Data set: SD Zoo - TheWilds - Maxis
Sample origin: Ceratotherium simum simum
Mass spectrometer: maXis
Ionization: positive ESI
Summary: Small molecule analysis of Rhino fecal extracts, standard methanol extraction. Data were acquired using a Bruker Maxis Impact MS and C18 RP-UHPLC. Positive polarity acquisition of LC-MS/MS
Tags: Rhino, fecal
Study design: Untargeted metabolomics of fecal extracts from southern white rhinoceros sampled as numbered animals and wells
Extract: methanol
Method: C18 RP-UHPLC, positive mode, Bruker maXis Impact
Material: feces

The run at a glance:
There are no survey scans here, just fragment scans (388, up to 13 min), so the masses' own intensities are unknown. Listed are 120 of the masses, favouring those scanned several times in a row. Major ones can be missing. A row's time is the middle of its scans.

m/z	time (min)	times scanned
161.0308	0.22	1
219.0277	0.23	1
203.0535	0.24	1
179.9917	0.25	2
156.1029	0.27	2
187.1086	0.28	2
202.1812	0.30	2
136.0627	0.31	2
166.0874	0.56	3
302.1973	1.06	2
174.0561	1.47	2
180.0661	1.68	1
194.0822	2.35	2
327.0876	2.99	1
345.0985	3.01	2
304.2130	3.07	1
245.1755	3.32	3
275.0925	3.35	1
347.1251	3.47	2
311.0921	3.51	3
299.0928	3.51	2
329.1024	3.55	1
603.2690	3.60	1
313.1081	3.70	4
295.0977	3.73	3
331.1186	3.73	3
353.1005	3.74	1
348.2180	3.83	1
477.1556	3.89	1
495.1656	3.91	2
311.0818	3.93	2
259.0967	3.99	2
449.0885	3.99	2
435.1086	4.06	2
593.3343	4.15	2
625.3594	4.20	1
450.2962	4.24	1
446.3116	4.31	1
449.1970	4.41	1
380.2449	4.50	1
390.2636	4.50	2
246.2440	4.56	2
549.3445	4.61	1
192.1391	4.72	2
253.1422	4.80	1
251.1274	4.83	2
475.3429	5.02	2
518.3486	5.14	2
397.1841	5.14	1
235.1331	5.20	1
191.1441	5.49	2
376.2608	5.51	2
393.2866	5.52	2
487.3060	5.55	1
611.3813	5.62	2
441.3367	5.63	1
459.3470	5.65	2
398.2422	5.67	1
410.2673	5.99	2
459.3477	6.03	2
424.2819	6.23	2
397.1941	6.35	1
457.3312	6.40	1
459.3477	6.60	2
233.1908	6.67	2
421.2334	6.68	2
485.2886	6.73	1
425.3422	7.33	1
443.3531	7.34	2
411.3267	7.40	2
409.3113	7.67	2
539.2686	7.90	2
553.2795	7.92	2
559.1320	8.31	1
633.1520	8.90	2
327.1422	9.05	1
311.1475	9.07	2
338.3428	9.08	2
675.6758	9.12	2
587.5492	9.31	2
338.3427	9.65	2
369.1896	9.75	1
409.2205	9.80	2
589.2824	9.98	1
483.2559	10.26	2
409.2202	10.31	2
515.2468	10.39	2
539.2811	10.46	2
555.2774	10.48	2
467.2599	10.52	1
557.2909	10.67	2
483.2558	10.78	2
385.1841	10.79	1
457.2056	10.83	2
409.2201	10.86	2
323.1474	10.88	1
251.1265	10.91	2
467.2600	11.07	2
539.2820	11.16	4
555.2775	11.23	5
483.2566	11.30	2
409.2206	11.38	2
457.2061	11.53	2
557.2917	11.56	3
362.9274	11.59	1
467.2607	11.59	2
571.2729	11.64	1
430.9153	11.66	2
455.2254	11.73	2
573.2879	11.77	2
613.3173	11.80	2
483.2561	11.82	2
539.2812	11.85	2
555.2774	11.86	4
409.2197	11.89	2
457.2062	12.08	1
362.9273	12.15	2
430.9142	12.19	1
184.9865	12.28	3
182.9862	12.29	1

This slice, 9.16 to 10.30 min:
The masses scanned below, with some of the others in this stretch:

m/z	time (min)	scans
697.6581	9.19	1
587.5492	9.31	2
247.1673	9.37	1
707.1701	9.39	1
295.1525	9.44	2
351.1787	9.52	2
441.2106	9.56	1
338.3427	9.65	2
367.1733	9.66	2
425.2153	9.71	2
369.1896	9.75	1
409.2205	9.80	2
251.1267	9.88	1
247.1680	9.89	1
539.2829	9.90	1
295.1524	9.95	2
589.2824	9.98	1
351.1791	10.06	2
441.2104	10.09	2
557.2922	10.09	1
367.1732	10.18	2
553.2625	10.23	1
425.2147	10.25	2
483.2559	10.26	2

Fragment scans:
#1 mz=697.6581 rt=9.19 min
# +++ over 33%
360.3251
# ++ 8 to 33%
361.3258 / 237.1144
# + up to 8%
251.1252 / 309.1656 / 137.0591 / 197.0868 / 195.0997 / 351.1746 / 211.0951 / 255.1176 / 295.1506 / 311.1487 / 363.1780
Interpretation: Best ion formula, uncertain: C44H86N2NaO2+. Another ion of the same compound would help confirm this.
Peak formulas, by exact mass: 360.3251: C22H43NNaO+; 137.0591: C6H10NaO2+

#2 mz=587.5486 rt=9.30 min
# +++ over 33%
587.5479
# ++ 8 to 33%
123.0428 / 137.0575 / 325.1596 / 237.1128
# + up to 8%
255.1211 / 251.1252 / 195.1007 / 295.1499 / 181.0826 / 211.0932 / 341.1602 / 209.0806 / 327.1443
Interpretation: Best ion formula, uncertain: C36H72N2NaO2+. Another ion of the same compound would help confirm this.

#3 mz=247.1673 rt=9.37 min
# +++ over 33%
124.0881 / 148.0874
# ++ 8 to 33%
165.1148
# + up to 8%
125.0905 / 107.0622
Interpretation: Best ion formula, uncertain: C12H19N6+.
Peak formulas, by exact mass: 165.1148: C8H13N4+ loss of C4H6N2; 148.0874: C8H10N3+ loss of C4H9N3; 124.0881: C6H10N3+; 107.0622: C6H7N2+

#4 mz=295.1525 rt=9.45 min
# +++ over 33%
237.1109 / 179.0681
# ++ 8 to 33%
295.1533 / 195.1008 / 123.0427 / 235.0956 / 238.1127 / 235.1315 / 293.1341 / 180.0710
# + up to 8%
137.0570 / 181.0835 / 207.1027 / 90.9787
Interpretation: Best ion formula, uncertain: C14H24NaO5+.
Peak formulas, by exact mass: 295.1533: C14H24NaO5+ precursor; 235.1315: C12H20NaO3+ loss of C2H4O2; 235.0956: C11H16NaO4+ loss of C3H8O; 207.1027: C12H15O3+; 181.0835: C8H14NaO3+; 137.0570: C6H10NaO2+; 90.9787: C3NaO2+
Candidates for C14H24O5 [M+Na]+, with the chance of each: 0.16 1,2-bis[(4S)-2,2-dimethyl-1,3-dioxolan-4-yl]but-3-en-2-ol, C=CC(O)(CC1COC(C)(C)O1)C1COC(C)(C)O1; 0.84 not listed

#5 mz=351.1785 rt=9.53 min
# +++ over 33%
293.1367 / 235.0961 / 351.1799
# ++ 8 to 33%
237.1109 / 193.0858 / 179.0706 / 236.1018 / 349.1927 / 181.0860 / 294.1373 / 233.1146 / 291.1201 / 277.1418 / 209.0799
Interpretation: Likely formula C17H28O6 ([M+Na]+, ion C17H28NaO6+).
Peak formulas, by exact mass: 351.1799: C17H28NaO6+ precursor; 293.1367: C14H22NaO5+ loss of C3H6O; 291.1201: C14H20NaO5+ loss of C3H8O; 277.1418: C14H22NaO4+ loss of C3H6O2; 235.0961: C11H16NaO4+; 233.1146: C12H18NaO3+; 209.0799: C9H14NaO4+

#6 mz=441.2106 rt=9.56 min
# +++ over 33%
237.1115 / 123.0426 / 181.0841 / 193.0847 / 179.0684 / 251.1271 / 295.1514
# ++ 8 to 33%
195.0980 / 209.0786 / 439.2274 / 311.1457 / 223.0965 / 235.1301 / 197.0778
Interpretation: Best ion formula, uncertain: C20H34NaO9+. This scan alone may not settle the call.
Peak formulas, by exact mass: 295.1514: C14H24NaO5+; 251.1271: C12H20NaO4+; 235.1301: C12H20NaO3+; 209.0786: C9H14NaO4+; 193.0847: C9H14NaO3+; 181.0841: C8H14NaO3+

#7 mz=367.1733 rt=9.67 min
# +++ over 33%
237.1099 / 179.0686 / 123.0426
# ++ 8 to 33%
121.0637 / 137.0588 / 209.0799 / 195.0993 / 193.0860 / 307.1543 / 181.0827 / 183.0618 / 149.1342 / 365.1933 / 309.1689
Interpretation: Likely formula C17H28O7 ([M+Na]+, ion C17H28NaO7+). This scan alone may not settle the call.
Peak formulas, by exact mass: 309.1689: C15H26NaO5+ loss of C2H2O2; 307.1543: C15H24NaO5+ loss of C2H4O2; 209.0799: C9H14NaO4+; 149.1342: C11H17+; 137.0588: C6H10NaO2+; 121.0637: C6H10NaO+

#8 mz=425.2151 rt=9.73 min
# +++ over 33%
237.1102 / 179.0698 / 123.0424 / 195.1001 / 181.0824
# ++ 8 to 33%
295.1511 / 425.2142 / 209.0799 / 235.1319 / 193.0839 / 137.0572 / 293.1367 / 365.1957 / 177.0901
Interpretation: Likely formula C20H34O8 ([M+Na]+, ion C20H34NaO8+).
Peak formulas, by exact mass: 425.2142: C20H34NaO8+ precursor; 365.1957: C18H30NaO6+ loss of C2H4O2; 295.1511: C14H24NaO5+; 293.1367: C14H22NaO5+; 235.1319: C12H20NaO3+; 209.0799: C9H14NaO4+; 193.0839: C9H14NaO3+; 177.0901: C9H14NaO2+; 137.0572: C6H10NaO2+

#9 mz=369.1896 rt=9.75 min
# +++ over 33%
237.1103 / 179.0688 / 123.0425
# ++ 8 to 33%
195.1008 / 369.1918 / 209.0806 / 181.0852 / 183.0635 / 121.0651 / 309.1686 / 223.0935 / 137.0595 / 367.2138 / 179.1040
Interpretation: Mass differences fit C2H4O2 to 309.1686.

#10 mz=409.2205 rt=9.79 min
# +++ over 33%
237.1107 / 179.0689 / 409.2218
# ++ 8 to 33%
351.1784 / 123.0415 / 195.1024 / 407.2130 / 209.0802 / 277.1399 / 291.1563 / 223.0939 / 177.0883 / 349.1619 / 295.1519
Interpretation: Best ion formula, uncertain: C20H34NaO7+. The call may need more than this one scan.
Peak formulas, by exact mass: 409.2218: C20H34NaO7+ precursor; 351.1784: C17H28NaO6+ loss of C3H6O; 349.1619: C17H26NaO6+ loss of C3H8O; 295.1519: C14H24NaO5+; 291.1563: C15H24NaO4+; 223.0939: C10H16NaO4+; 209.0802: C9H14NaO4+

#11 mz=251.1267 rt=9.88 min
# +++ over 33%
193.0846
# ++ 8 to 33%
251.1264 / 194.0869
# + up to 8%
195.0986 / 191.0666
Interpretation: Likely formula C12H20O4 ([M+Na]+, ion C12H20NaO4+).
Peak formulas, by exact mass: 251.1264: C12H20NaO4+ precursor; 193.0846: C9H14NaO3+ loss of C3H6O

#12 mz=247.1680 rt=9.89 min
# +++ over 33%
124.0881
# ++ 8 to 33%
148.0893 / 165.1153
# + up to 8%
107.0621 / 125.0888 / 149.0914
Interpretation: Best ion formula, uncertain: C12H19N6+.
Peak formulas, by exact mass: 165.1153: C8H13N4+ loss of C4H6N2; 124.0881: C6H10N3+; 107.0621: C6H7N2+

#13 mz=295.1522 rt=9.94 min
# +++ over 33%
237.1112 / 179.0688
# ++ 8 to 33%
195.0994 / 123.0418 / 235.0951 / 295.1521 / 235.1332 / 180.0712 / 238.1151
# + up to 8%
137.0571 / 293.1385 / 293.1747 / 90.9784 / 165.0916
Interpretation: Best ion formula, uncertain: C14H24NaO5+.
Peak formulas, by exact mass: 295.1521: C14H24NaO5+ precursor; 235.0951: C11H16NaO4+ loss of C3H8O; 165.0916: C10H13O2+; 137.0571: C6H10NaO2+; 90.9784: C3NaO2+
Candidates for C14H24O5 [M+Na]+, with the chance of each: 0.16 1,2-bis[(4S)-2,2-dimethyl-1,3-dioxolan-4-yl]but-3-en-2-ol, C=CC(O)(CC1COC(C)(C)O1)C1COC(C)(C)O1; 0.84 not listed

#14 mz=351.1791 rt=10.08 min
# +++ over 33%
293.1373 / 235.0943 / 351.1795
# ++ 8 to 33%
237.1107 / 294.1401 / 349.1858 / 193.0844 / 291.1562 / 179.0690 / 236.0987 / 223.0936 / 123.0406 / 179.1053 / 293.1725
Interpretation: Likely formula C17H28O6 ([M+Na]+, ion C17H28NaO6+).
Peak formulas, by exact mass: 351.1795: C17H28NaO6+ precursor; 293.1725: C15H26NaO4+ loss of C2H2O2; 293.1373: C14H22NaO5+ loss of C3H6O; 291.1562: C15H24NaO4+ loss of C2H4O2; 235.0943: C11H16NaO4+; 193.0844: C9H14NaO3+; 179.1053: C9H16NaO2+

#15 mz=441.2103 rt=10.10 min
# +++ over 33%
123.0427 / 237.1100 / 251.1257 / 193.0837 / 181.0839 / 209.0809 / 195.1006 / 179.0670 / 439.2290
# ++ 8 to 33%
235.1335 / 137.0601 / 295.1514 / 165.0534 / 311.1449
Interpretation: Likely formula C20H34O9 ([M+Na]+, ion C20H34NaO9+). This scan alone may not settle the call.
Peak formulas, by exact mass: 295.1514: C14H24NaO5+; 251.1257: C12H20NaO4+; 193.0837: C9H14NaO3+; 181.0839: C8H14NaO3+; 165.0534: C7H10NaO3+; 137.0601: C8H9O2+

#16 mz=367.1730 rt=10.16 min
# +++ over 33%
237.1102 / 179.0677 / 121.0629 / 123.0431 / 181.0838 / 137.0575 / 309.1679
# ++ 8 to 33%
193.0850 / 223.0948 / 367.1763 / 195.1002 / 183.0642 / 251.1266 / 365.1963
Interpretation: Likely formula C17H28O7 ([M+Na]+, ion C17H28NaO7+). This scan alone may not settle the call.
Peak formulas, by exact mass: 367.1763: C17H28NaO7+ precursor; 309.1679: C15H26NaO5+ loss of C2H2O2; 251.1266: C12H20NaO4+; 223.0948: C10H16NaO4+; 193.0850: C9H14NaO3+; 183.0642: C7H12NaO4+; 181.0838: C8H14NaO3+; 137.0575: C6H10NaO2+; 121.0629: C6H10NaO+

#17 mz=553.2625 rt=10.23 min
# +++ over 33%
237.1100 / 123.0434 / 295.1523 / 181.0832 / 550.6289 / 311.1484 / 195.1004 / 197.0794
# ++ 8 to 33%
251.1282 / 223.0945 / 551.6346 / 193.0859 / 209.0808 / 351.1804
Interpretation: Candidate ion formulas, none certain: C26H42NaO11+ 0.10.

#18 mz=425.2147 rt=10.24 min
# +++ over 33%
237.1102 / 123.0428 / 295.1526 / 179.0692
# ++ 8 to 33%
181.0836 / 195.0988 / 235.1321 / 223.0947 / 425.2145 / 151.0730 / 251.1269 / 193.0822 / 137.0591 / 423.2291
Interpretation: Likely formula C20H34O8 ([M+Na]+, ion C20H34NaO8+).
Peak formulas, by exact mass: 425.2145: C20H34NaO8+ precursor; 295.1526: C14H24NaO5+; 251.1269: C12H20NaO4+; 235.1321: C12H20NaO3+; 223.0947: C10H16NaO4+; 181.0836: C8H14NaO3+; 151.0730: C7H12NaO2+; 137.0591: C6H10NaO2+

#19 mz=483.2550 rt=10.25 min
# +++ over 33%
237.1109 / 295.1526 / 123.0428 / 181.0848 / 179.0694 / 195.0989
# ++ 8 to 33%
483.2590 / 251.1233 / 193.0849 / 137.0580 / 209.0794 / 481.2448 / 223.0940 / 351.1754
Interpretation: Unassigned.

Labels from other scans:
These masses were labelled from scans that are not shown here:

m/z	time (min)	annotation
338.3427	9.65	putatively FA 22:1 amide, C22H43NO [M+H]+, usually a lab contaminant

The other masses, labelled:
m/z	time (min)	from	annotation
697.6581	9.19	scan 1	tentatively C44H86N2NaO2+
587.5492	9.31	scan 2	tentatively C36H72N2NaO2+
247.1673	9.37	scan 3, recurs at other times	tentatively C12H19N6+ (perhaps background, or a peak's tail)
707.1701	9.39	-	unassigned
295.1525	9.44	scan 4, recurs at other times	tentatively C14H24NaO5+ (perhaps background, or a peak's tail)
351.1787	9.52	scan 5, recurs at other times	probably C17H28O6 [M+Na]+ (perhaps background, or a peak's tail)
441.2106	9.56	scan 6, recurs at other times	tentatively C20H34NaO9+ (perhaps background, or a peak's tail)
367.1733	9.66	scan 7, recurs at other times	probably C17H28O7 [M+Na]+ (perhaps background, or a peak's tail)
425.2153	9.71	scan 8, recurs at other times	probably C20H34O8 [M+Na]+ (perhaps background, or a peak's tail)
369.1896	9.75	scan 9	unassigned
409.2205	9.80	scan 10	tentatively C20H34NaO7+
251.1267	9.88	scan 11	probably C12H20O4 [M+Na]+
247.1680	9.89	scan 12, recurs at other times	tentatively C12H19N6+ (perhaps background, or a peak's tail)
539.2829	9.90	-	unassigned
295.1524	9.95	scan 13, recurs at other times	tentatively C14H24NaO5+ (perhaps background, or a peak's tail)
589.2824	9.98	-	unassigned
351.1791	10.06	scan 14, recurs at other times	probably C17H28O6 [M+Na]+ (perhaps background, or a peak's tail)
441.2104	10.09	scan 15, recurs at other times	probably C20H34O9 [M+Na]+ (perhaps background, or a peak's tail)
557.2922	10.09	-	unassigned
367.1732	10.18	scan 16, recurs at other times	probably C17H28O7 [M+Na]+ (perhaps background, or a peak's tail)
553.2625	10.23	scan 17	unassigned
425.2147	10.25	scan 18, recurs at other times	probably C20H34O8 [M+Na]+ (perhaps background, or a peak's tail)
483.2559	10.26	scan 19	unassigned